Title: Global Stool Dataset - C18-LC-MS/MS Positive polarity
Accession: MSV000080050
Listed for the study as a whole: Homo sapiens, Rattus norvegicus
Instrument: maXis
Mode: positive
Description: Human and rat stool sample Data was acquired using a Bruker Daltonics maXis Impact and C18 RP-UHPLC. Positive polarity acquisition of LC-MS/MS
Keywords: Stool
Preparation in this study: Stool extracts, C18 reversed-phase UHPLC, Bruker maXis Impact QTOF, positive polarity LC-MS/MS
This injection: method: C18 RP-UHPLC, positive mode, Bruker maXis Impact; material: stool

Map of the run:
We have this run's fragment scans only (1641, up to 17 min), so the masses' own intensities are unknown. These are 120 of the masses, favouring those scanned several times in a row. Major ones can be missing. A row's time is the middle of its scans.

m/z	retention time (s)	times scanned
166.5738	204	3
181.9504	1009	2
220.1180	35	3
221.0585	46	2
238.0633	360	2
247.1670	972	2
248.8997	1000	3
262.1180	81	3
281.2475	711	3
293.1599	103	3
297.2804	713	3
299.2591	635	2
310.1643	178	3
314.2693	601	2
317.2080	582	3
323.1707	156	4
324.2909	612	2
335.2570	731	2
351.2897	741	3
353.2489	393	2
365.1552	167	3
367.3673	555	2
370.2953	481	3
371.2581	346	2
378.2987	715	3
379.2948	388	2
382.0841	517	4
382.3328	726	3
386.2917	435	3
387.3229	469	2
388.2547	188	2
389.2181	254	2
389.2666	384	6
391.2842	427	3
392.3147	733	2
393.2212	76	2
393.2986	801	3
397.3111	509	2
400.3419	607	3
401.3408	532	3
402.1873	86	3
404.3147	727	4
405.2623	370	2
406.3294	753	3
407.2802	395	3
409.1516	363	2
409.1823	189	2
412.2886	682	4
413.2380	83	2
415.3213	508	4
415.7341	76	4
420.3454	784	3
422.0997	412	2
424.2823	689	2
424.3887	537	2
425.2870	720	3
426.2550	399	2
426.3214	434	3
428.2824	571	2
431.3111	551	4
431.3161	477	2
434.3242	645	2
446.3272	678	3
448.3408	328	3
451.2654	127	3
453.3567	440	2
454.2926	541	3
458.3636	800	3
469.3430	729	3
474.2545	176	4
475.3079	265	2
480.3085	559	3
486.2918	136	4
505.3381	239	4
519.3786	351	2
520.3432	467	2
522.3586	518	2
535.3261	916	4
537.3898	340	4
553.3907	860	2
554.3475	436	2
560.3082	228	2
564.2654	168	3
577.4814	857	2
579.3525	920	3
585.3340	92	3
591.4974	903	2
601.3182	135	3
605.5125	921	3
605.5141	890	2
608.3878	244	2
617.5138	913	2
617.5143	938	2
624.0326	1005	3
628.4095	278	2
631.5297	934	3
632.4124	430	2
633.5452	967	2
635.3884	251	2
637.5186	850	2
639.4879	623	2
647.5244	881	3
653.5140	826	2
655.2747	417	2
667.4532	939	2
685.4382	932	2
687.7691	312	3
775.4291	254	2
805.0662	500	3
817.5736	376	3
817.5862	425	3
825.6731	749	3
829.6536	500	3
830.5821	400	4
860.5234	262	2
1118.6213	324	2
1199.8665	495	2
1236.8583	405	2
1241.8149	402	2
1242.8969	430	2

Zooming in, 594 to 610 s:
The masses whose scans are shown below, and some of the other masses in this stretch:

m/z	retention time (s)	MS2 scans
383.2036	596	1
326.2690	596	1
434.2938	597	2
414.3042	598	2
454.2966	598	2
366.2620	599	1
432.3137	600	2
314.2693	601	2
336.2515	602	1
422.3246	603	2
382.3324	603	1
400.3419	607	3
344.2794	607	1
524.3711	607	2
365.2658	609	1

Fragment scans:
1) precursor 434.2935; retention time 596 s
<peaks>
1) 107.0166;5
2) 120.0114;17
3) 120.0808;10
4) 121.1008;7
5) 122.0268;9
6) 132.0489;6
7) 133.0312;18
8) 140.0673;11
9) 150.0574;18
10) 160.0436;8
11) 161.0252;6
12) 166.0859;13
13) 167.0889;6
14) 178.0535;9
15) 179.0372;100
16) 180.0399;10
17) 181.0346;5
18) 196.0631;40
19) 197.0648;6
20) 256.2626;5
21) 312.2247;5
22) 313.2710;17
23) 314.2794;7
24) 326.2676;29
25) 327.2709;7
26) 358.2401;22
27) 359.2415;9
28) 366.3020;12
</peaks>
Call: Tentatively CCCCCCCCCCCCCCCC(=O)NC(CSCC(O)CO)C(=O)O or a related isomer (C22H43NO5S, [M+H]+).
Assigned peaks:
  366.3020 = C22H40NO3+
  358.2401 = C19H36NO3S+ (C3H8O2 lost)
  326.2676 = C19H36NO3+ (C3H8O2S lost)
  313.2710 = C19H37O3+ (C3H7NO2S lost)
  256.2626 = C16H34NO+ (C6H10O4S lost)
  196.0631 = C6H14NO4S+
  179.0372 = C6H11O4S+
  178.0535 = C6H12NO3S+
  166.0859 = C9H12NO2+
  161.0252 = C6H9O3S+
  160.0436 = C6H10NO2S+
  150.0574 = C5H12NO2S+
  133.0312 = C5H9O2S+
  132.0489 = C5H10NOS+
  122.0268 = C3H8NO2S+
  121.1008 = C9H13+
  120.0808 = C8H10N+
  120.0114 = C3H6NO2S+
  107.0166 = C3H7O2S+

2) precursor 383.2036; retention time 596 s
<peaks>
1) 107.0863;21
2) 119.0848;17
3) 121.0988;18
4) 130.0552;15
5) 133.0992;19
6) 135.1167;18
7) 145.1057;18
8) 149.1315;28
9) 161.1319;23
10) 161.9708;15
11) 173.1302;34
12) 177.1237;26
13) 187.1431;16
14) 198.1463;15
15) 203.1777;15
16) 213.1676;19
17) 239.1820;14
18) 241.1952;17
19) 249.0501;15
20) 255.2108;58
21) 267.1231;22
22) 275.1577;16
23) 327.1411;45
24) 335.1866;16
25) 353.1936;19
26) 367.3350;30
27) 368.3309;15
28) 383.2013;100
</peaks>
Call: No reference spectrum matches. Formula: undetermined. Losses from the precursor: CH2O to 353.1936, C4H8 to 327.1411. Fragments with one fitting formula: 135.1167 C10H15+, 107.0863 C8H11+.

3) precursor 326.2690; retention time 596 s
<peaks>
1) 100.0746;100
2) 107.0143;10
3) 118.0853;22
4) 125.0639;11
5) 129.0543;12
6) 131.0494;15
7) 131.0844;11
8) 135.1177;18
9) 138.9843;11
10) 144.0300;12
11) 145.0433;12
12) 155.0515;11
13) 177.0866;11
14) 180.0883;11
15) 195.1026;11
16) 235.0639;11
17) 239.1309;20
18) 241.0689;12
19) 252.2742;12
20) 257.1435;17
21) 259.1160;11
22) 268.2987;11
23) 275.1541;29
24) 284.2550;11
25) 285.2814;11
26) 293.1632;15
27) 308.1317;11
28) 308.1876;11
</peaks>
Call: Ion formula probably C19H36NO3+. Much of the strong signal is not assigned to this ion.

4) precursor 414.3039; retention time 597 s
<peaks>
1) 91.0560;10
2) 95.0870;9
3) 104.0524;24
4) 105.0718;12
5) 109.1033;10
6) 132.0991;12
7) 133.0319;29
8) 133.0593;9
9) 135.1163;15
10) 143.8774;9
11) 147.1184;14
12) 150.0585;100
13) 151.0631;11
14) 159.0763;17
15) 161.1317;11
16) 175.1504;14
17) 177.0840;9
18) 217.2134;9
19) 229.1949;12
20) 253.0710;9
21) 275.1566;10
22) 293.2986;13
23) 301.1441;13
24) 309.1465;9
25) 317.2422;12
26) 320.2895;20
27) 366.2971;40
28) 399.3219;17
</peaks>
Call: Probably FA 18:1 amide of methionine, C23H43NO3S, as [M+H]+.
Assigned peaks:
  366.2971 = C22H40NO3+ (CH4S lost)
  175.1504 = C10H23S+
  161.1317 = C12H17+
  150.0585 = C5H12NO2S+
  135.1163 = C10H15+
  133.0319 = C5H9O2S+
  105.0718 = C5H13S+
  104.0524 = C4H10NS+

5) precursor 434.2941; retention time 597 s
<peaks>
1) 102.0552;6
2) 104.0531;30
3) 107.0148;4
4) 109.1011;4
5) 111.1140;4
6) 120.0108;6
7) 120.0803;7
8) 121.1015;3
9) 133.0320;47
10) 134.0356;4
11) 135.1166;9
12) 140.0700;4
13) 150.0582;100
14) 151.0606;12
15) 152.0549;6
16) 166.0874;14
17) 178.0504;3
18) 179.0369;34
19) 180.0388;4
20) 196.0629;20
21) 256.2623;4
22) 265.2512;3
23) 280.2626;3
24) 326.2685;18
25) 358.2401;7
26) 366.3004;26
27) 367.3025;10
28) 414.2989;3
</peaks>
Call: C22H44NO5S+; most likely C22H43NO5S as [M+H]+. No structure assigned.
Structure candidates for C22H43NO5S [M+H]+, most likely first:
  CCCCCCCCCCCCCCCC(=O)NC(CSCC(O)CO)C(=O)O (0.23)
  4-ethylsulfonyl-2-(hexadecanoylamino)butanoic acid, CCCCCCCCCCCCCCCC(=O)NC(CCS(=O)(=O)CC)C(=O)O (0.23)
  CCCCCCCCCCCCCCCC(=O)NC(CSC(C)C(O)O)C(=O)O (0.05)
  CCCCCCCCCCCCCCCC(=O)NC(CSC(CO)CO)C(=O)O (0.04)
  something else (0.45)
Assigned peaks:
  366.3004 = C22H40NO3+
  358.2401 = C19H36NO3S+ (C3H8O2 lost)
  326.2685 = C19H36NO3+ (C3H8O2S lost)
  256.2623 = C16H34NO+ (C6H10O4S lost)
  196.0629 = C6H14NO4S+
  179.0369 = C6H11O4S+
  166.0874 = C9H12NO2+
  152.0549 = C4H10NO5+
  150.0582 = C5H12NO2S+
  135.1166 = C10H15+
  133.0320 = C5H9O2S+
  120.0803 = C8H10N+
  120.0108 = C3H6NO2S+
  107.0148 = C3H7O2S+
  104.0531 = C4H10NS+
  102.0552 = C4H8NO2+

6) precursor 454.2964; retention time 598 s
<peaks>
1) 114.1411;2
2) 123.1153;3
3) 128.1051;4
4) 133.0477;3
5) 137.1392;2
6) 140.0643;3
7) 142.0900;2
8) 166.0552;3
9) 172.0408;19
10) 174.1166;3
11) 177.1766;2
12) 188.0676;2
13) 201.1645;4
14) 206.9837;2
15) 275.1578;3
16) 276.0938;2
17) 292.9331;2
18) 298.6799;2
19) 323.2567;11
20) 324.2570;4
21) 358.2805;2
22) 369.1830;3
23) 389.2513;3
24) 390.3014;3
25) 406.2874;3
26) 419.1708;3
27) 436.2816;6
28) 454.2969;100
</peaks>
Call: C23H45NNaO4S+; most likely C23H45NO4S as [M+Na]+. No structure assigned. Class: Carboxylic acids and derivatives. Another ion of the same compound would help confirm this.
Assigned peaks:
  454.2969 = C23H45NNaO4S+ (precursor)
  436.2816 = C23H43NNaO3S+ (H2O lost)
  390.3014 = C21H44NO3S+ (C2HNaO lost)
  201.1645 = C15H21+
  172.0408 = C5H11NNaO2S+

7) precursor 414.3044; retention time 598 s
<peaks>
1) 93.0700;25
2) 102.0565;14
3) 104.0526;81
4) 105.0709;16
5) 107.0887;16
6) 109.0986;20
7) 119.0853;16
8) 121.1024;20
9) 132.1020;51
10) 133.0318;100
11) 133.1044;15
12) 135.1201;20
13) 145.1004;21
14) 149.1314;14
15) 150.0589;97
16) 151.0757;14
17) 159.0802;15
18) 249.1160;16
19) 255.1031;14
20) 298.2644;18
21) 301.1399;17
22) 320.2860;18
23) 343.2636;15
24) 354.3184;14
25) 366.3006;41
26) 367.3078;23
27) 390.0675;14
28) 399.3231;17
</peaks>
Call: C23H44NO3S+; most likely C23H43NO3S as [M+H]+. No structure assigned.
Assigned peaks:
  366.3006 = C22H40NO3+ (CH4S lost)
  343.2636 = C20H39O2S+ (C3H5NO lost)
  159.0802 = C11H11O+
  151.0757 = C9H11O2+
  150.0589 = C5H12NO2S+
  149.1314 = C11H17+
  145.1004 = C11H13+
  133.0318 = C5H9O2S+
  132.1020 = C6H14NO2+
  121.1024 = C9H13+
  119.0853 = C9H11+
  105.0709 = C8H9+
  104.0526 = C4H10NS+
  93.0700 = C7H9+

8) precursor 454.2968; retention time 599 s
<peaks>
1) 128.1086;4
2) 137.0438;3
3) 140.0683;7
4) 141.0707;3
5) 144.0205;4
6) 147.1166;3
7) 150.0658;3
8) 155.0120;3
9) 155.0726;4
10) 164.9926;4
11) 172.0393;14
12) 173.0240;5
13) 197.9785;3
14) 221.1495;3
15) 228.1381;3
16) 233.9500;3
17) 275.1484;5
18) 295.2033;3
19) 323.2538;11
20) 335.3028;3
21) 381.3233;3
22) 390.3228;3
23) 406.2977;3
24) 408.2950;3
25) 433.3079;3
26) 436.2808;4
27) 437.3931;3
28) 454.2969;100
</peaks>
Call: Ion formula C23H45NNaO4S+; adduct and structure open. Another ion of the same compound would help confirm this.

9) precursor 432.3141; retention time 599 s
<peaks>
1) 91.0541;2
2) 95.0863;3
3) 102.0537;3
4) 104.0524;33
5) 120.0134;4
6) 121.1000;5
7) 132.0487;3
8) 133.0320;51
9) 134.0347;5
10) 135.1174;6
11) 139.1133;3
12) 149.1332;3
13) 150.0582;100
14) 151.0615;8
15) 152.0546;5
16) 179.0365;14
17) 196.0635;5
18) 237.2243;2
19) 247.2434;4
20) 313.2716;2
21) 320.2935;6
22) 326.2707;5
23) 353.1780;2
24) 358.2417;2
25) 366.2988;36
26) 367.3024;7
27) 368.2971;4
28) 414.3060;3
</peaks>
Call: Comes out with scan 6, and together they fit one molecule, C23H45NO4S, as [M+Na]+ there and [M+H]+ here. So this ion is probably C23H46NO4S+.
Structure candidates for C23H45NO4S [M+H]+, most likely first:
  CCCCCCC(O)CCCCCCCCCCC(=O)NC(CCSC)C(=O)O (in silico) (0.17)
  something else (0.83)
Assigned peaks:
  366.2988 = C22H40NO3+
  326.2707 = C19H36NO3+ (C4H10OS lost)
  320.2935 = C21H38NO+
  196.0635 = C6H14NO4S+
  179.0365 = C6H11O4S+
  150.0582 = C5H12NO2S+
  135.1174 = C10H15+
  133.0320 = C5H9O2S+
  121.1000 = C9H13+
  104.0524 = C4H10NS+

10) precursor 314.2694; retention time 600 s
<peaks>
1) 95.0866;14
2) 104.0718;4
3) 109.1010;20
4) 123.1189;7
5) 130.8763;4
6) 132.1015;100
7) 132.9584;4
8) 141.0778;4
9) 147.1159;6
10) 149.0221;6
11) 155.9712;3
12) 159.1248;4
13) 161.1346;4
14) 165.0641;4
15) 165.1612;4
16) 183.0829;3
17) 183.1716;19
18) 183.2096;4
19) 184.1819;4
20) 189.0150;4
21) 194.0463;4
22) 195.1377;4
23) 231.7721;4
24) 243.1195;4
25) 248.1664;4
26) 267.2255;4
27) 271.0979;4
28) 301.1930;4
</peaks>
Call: C18H36NO3+; most likely C18H35NO3 as [M+H]+. No structure assigned. Class: Carboxylic acids and derivatives.
Structure candidates for C18H35NO3 [M+H]+, most likely first:
  2-(dodecanoylamino)-3-methylpentanoic acid, CCCCCCCCCCCC(=O)NC(C(=O)O)C(C)CC (0.07)
  2-(dodecanoylamino)-4-methylpentanoic acid, CCCCCCCCCCCC(=O)NC(CC(C)C)C(=O)O (0.04)
  something else (0.89)
Assigned peaks:
  147.1159 = C11H15+
  132.1015 = C6H14NO2+ (C12H22O lost)
  109.1010 = C8H13+
  104.0718 = C4H10NO2+
  95.0866 = C7H11+

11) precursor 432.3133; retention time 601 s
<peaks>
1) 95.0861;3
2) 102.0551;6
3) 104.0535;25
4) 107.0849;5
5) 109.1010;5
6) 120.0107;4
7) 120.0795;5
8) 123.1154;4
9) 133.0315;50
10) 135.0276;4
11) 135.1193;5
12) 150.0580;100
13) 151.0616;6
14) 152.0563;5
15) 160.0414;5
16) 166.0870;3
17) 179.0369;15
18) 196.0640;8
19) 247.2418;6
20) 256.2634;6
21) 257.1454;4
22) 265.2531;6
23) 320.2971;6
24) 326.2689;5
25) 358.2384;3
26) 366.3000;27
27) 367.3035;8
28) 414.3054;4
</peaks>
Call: Appears at about the same time as scan 6, and the two masses fit one molecule, C23H45NO4S, as [M+Na]+ there and [M+H]+ here. The ion is then C23H46NO4S+.
Structure candidates for C23H45NO4S [M+H]+, most likely first:
  CCCCCCC(O)CCCCCCCCCCC(=O)NC(CCSC)C(=O)O (in silico) (0.17)
  something else (0.83)
Assigned peaks:
  414.3054 = C23H44NO3S+ (H2O lost)
  366.3000 = C22H40NO3+
  326.2689 = C19H36NO3+ (C4H10OS lost)
  320.2971 = C21H38NO+
  265.2531 = C18H33O+ (C5H13NO3S lost)
  256.2634 = C16H34NO+ (C7H12O3S lost)
  247.2418 = C18H31+
  196.0640 = C6H14NO4S+
  179.0369 = C6H11O4S+
  160.0414 = C6H10NO2S+
  150.0580 = C5H12NO2S+
  133.0315 = C5H9O2S+
  123.1154 = C9H15+
  120.0795 = C8H10N+
  109.1010 = C8H13+
  107.0849 = C8H11+
  104.0535 = C4H10NS+
  102.0551 = C4H8NO2+

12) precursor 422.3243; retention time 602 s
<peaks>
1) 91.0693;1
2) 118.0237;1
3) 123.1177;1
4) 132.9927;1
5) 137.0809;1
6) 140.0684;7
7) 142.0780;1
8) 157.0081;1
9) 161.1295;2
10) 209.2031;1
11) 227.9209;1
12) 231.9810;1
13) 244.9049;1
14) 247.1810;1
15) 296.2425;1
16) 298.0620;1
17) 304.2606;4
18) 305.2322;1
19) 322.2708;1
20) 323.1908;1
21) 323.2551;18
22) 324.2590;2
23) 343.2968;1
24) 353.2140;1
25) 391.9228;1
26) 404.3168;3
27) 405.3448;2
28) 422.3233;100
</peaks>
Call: Ion formula probably C23H45NNaO4+.
Assigned peaks:
  422.3233 = C23H45NNaO4+ (precursor)
  343.2968 = C22H40NaO+ (CH5NO3 lost)
  140.0684 = C5H11NNaO2+
  137.0809 = C5H13O4+
  123.1177 = C9H15+

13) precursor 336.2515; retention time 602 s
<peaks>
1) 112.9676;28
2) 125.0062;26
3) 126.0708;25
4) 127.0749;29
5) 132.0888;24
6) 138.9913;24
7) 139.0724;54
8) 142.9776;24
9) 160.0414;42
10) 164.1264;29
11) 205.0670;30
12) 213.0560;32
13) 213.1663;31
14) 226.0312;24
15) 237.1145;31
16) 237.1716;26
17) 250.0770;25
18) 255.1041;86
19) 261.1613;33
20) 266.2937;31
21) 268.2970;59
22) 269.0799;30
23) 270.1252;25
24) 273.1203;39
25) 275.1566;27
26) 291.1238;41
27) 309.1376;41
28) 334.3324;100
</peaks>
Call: Comes out with scan 10, and the two masses fit one molecule, C18H35NO3, as [M+H]+ there and [M+Na]+ here. The ion is then C18H35NNaO3+.

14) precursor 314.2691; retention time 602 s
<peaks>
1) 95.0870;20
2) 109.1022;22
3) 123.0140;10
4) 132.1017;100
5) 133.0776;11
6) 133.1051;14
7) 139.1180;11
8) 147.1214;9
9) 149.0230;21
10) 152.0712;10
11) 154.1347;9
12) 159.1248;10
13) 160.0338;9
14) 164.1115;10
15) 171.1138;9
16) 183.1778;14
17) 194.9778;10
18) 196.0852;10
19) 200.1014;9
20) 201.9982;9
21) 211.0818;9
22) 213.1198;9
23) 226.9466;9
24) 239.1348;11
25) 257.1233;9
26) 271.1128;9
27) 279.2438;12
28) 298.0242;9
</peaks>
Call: Ion formula C18H36NO3+; adduct and structure open.

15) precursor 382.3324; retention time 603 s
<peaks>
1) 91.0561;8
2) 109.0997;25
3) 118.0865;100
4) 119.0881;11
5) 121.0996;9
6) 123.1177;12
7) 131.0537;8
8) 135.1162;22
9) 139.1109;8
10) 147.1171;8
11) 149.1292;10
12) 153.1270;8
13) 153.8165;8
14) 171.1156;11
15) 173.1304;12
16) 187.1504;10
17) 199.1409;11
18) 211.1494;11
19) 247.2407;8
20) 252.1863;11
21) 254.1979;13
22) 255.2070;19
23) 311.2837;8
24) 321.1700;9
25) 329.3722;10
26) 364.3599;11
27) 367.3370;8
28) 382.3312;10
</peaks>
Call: A weak lead: FA 18:1 amide of valine, C23H43NO3, [M+H]+.
Assigned peaks:
  382.3312 = C23H44NO3+ (precursor)
  247.2407 = C18H31+ (C5H13NO3 lost)
  171.1156 = C13H15+
  153.1270 = C10H17O+
  147.1171 = C11H15+
  139.1109 = C9H15O+
  135.1162 = C10H15+
  123.1177 = C9H15+
  121.0996 = C9H13+
  118.0865 = C5H12NO2+
  109.0997 = C8H13+

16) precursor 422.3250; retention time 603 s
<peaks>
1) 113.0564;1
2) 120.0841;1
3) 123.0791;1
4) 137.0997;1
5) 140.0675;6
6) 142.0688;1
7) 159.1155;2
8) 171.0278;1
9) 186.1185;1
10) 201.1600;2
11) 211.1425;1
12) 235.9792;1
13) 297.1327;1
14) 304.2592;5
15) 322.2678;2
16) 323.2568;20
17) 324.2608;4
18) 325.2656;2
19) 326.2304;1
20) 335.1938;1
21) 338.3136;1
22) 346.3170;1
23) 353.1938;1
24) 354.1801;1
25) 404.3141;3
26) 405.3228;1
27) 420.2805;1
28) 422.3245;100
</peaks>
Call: Ion formula probably C23H45NNaO4+. Another ion of the same compound would help confirm this.
Assigned peaks:
  422.3245 = C23H45NNaO4+ (precursor)
  404.3141 = C23H43NNaO3+ (H2O lost)
  304.2592 = C18H35NNaO+ (C5H10O3 lost)
  140.0675 = C5H11NNaO2+
  113.0564 = C4H10NaO2+

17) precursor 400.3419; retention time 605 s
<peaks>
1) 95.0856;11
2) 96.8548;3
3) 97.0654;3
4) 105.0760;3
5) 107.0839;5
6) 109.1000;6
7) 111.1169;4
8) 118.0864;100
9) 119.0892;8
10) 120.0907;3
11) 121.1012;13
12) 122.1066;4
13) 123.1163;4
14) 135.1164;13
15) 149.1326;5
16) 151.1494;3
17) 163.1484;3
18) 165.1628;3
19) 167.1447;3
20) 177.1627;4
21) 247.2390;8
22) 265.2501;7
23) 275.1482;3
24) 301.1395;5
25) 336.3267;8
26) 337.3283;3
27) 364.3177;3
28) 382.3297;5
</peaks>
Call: Ion formula C23H46NO4+; adduct and structure open. Class: Carboxylic acids and derivatives.
Assigned peaks:
  382.3297 = C23H44NO3+ (H2O lost)
  336.3267 = C22H42NO+ (CH2O2 + H2O lost)
  265.2501 = C18H33O+ (C5H13NO3 lost)
  177.1627 = C13H21+
  149.1326 = C11H17+
  135.1164 = C10H15+
  121.1012 = C9H13+
  118.0864 = C5H12NO2+
  109.1000 = C8H13+
  107.0839 = C8H11+
  95.0856 = C7H11+

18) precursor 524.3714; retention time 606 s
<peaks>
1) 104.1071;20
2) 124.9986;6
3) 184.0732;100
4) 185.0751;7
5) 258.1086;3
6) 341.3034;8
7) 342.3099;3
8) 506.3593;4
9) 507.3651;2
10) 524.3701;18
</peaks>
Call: [M+H]+ of LPC 18:0, C26H54NO7P (rule-based lipid annotation).
Assigned peaks:
  524.3701 = C26H55NO7P+ (precursor)
  341.3034 = C21H41O3+ (C5H14NO4P lost)
  184.0732 = C5H15NO4P+
  124.9986 = C2H6O4P+
  104.1071 = C5H14NO+

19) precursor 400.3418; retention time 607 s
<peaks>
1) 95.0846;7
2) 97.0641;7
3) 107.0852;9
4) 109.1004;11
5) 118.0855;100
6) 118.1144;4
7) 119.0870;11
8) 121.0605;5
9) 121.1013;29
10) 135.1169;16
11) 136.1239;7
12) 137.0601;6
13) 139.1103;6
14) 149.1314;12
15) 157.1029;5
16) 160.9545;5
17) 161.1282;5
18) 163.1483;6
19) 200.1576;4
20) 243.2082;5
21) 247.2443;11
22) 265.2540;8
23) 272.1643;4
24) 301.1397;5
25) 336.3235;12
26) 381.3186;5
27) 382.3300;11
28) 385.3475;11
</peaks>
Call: Ion formula C23H46NO4+; adduct and structure open. Class: Carboxylic acids and derivatives.
Assigned peaks:
  382.3300 = C23H44NO3+ (H2O lost)
  336.3235 = C22H42NO+ (CH2O2 + H2O lost)
  265.2540 = C18H33O+ (C5H13NO3 lost)
  163.1483 = C12H19+
  149.1314 = C11H17+
  139.1103 = C9H15O+
  137.0601 = C8H9O2+
  135.1169 = C10H15+
  121.1013 = C9H13+
  118.0855 = C5H12NO2+
  109.1004 = C8H13+
  107.0852 = C8H11+
  97.0641 = C6H9O+
  95.0846 = C7H11+

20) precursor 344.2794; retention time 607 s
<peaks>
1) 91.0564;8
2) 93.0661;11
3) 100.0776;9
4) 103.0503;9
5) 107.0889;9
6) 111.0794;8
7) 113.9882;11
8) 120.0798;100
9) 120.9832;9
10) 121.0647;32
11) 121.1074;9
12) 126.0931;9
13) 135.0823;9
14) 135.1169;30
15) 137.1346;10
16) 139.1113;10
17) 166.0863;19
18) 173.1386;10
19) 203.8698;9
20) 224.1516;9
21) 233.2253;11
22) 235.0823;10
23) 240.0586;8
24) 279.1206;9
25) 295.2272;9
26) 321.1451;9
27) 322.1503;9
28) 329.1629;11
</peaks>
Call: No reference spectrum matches. Formula candidates: C19H38NO4+ 0.37. Fragments with one fitting formula: 135.1169 C10H15+.

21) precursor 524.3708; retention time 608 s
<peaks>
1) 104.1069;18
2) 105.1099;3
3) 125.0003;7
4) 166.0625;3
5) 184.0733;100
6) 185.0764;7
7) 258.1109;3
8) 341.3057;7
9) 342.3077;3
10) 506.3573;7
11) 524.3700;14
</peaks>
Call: Lipid: LPC 18:0 (C26H54NO7P, [M+H]+).
Assigned peaks:
  524.3700 = C26H55NO7P+ (precursor)
  506.3573 = C26H53NO6P+ (H2O lost)
  341.3057 = C21H41O3+ (C5H14NO4P lost)
  184.0733 = C5H15NO4P+
  125.0003 = C2H6O4P+
  104.1069 = C5H14NO+

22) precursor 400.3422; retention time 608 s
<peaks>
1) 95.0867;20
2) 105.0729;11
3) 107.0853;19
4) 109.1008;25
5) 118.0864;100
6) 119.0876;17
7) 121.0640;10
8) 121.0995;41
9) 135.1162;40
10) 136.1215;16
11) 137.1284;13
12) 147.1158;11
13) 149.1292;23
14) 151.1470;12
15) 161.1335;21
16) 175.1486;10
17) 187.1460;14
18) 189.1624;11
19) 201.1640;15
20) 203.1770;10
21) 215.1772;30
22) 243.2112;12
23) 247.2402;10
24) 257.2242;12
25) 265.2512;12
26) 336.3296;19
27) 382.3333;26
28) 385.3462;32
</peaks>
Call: Ion formula C23H46NO4+; adduct and structure open.
Assigned peaks:
  382.3333 = C23H44NO3+ (H2O lost)
  265.2512 = C18H33O+ (C5H13NO3 lost)
  215.1772 = C16H23+
  201.1640 = C15H21+
  189.1624 = C14H21+
  175.1486 = C13H19+
  161.1335 = C12H17+
  151.1470 = C11H19+
  147.1158 = C11H15+
  135.1162 = C10H15+
  121.0995 = C9H13+
  121.0640 = C8H9O+
  118.0864 = C5H12NO2+
  109.1008 = C8H13+
  107.0853 = C8H11+
  95.0867 = C7H11+

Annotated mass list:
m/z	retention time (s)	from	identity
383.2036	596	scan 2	unknown
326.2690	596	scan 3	tentatively C19H36NO3+ (the spectrum may be mixed)
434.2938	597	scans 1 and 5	tentatively CCCCCCCCCCCCCCCC(=O)NC(CSCC(O)CO)C(=O)O or an isomer, C22H43NO5S [M+H]+
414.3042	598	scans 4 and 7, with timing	likely FA 18:1 amide of methionine, C23H43NO3S [M+H]+, though it may just be [M+H-H2O]+ of the molecule that gives 432.3137 (C23H45NO4S)
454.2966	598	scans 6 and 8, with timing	probably [M+Na]+ of the molecule that gives 432.3137 (C23H45NO4S)
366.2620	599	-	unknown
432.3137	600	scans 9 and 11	probably C23H45NO4S [M+H]+
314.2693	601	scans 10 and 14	probably C18H35NO3 [M+H]+
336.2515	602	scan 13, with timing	probably [M+Na]+ of the molecule that gives 314.2693 (C18H35NO3)
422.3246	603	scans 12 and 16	tentatively C23H45NNaO4+
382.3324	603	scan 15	tentatively FA 18:1 amide of valine, C23H43NO3 [M+H]+
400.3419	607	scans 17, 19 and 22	C23H46NO4+
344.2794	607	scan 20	unknown
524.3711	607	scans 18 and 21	LPC 18:0, C26H54NO7P [M+H]+
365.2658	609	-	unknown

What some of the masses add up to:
- At 600 s, 2 masses probably come from one molecule, C23H45NO4S: 432.3137 [M+H]+ and 454.2966 [M+Na]+.
- At 601 s, 2 masses probably come from one molecule, C18H35NO3: 314.2693 [M+H]+ and 336.2515 [M+Na]+.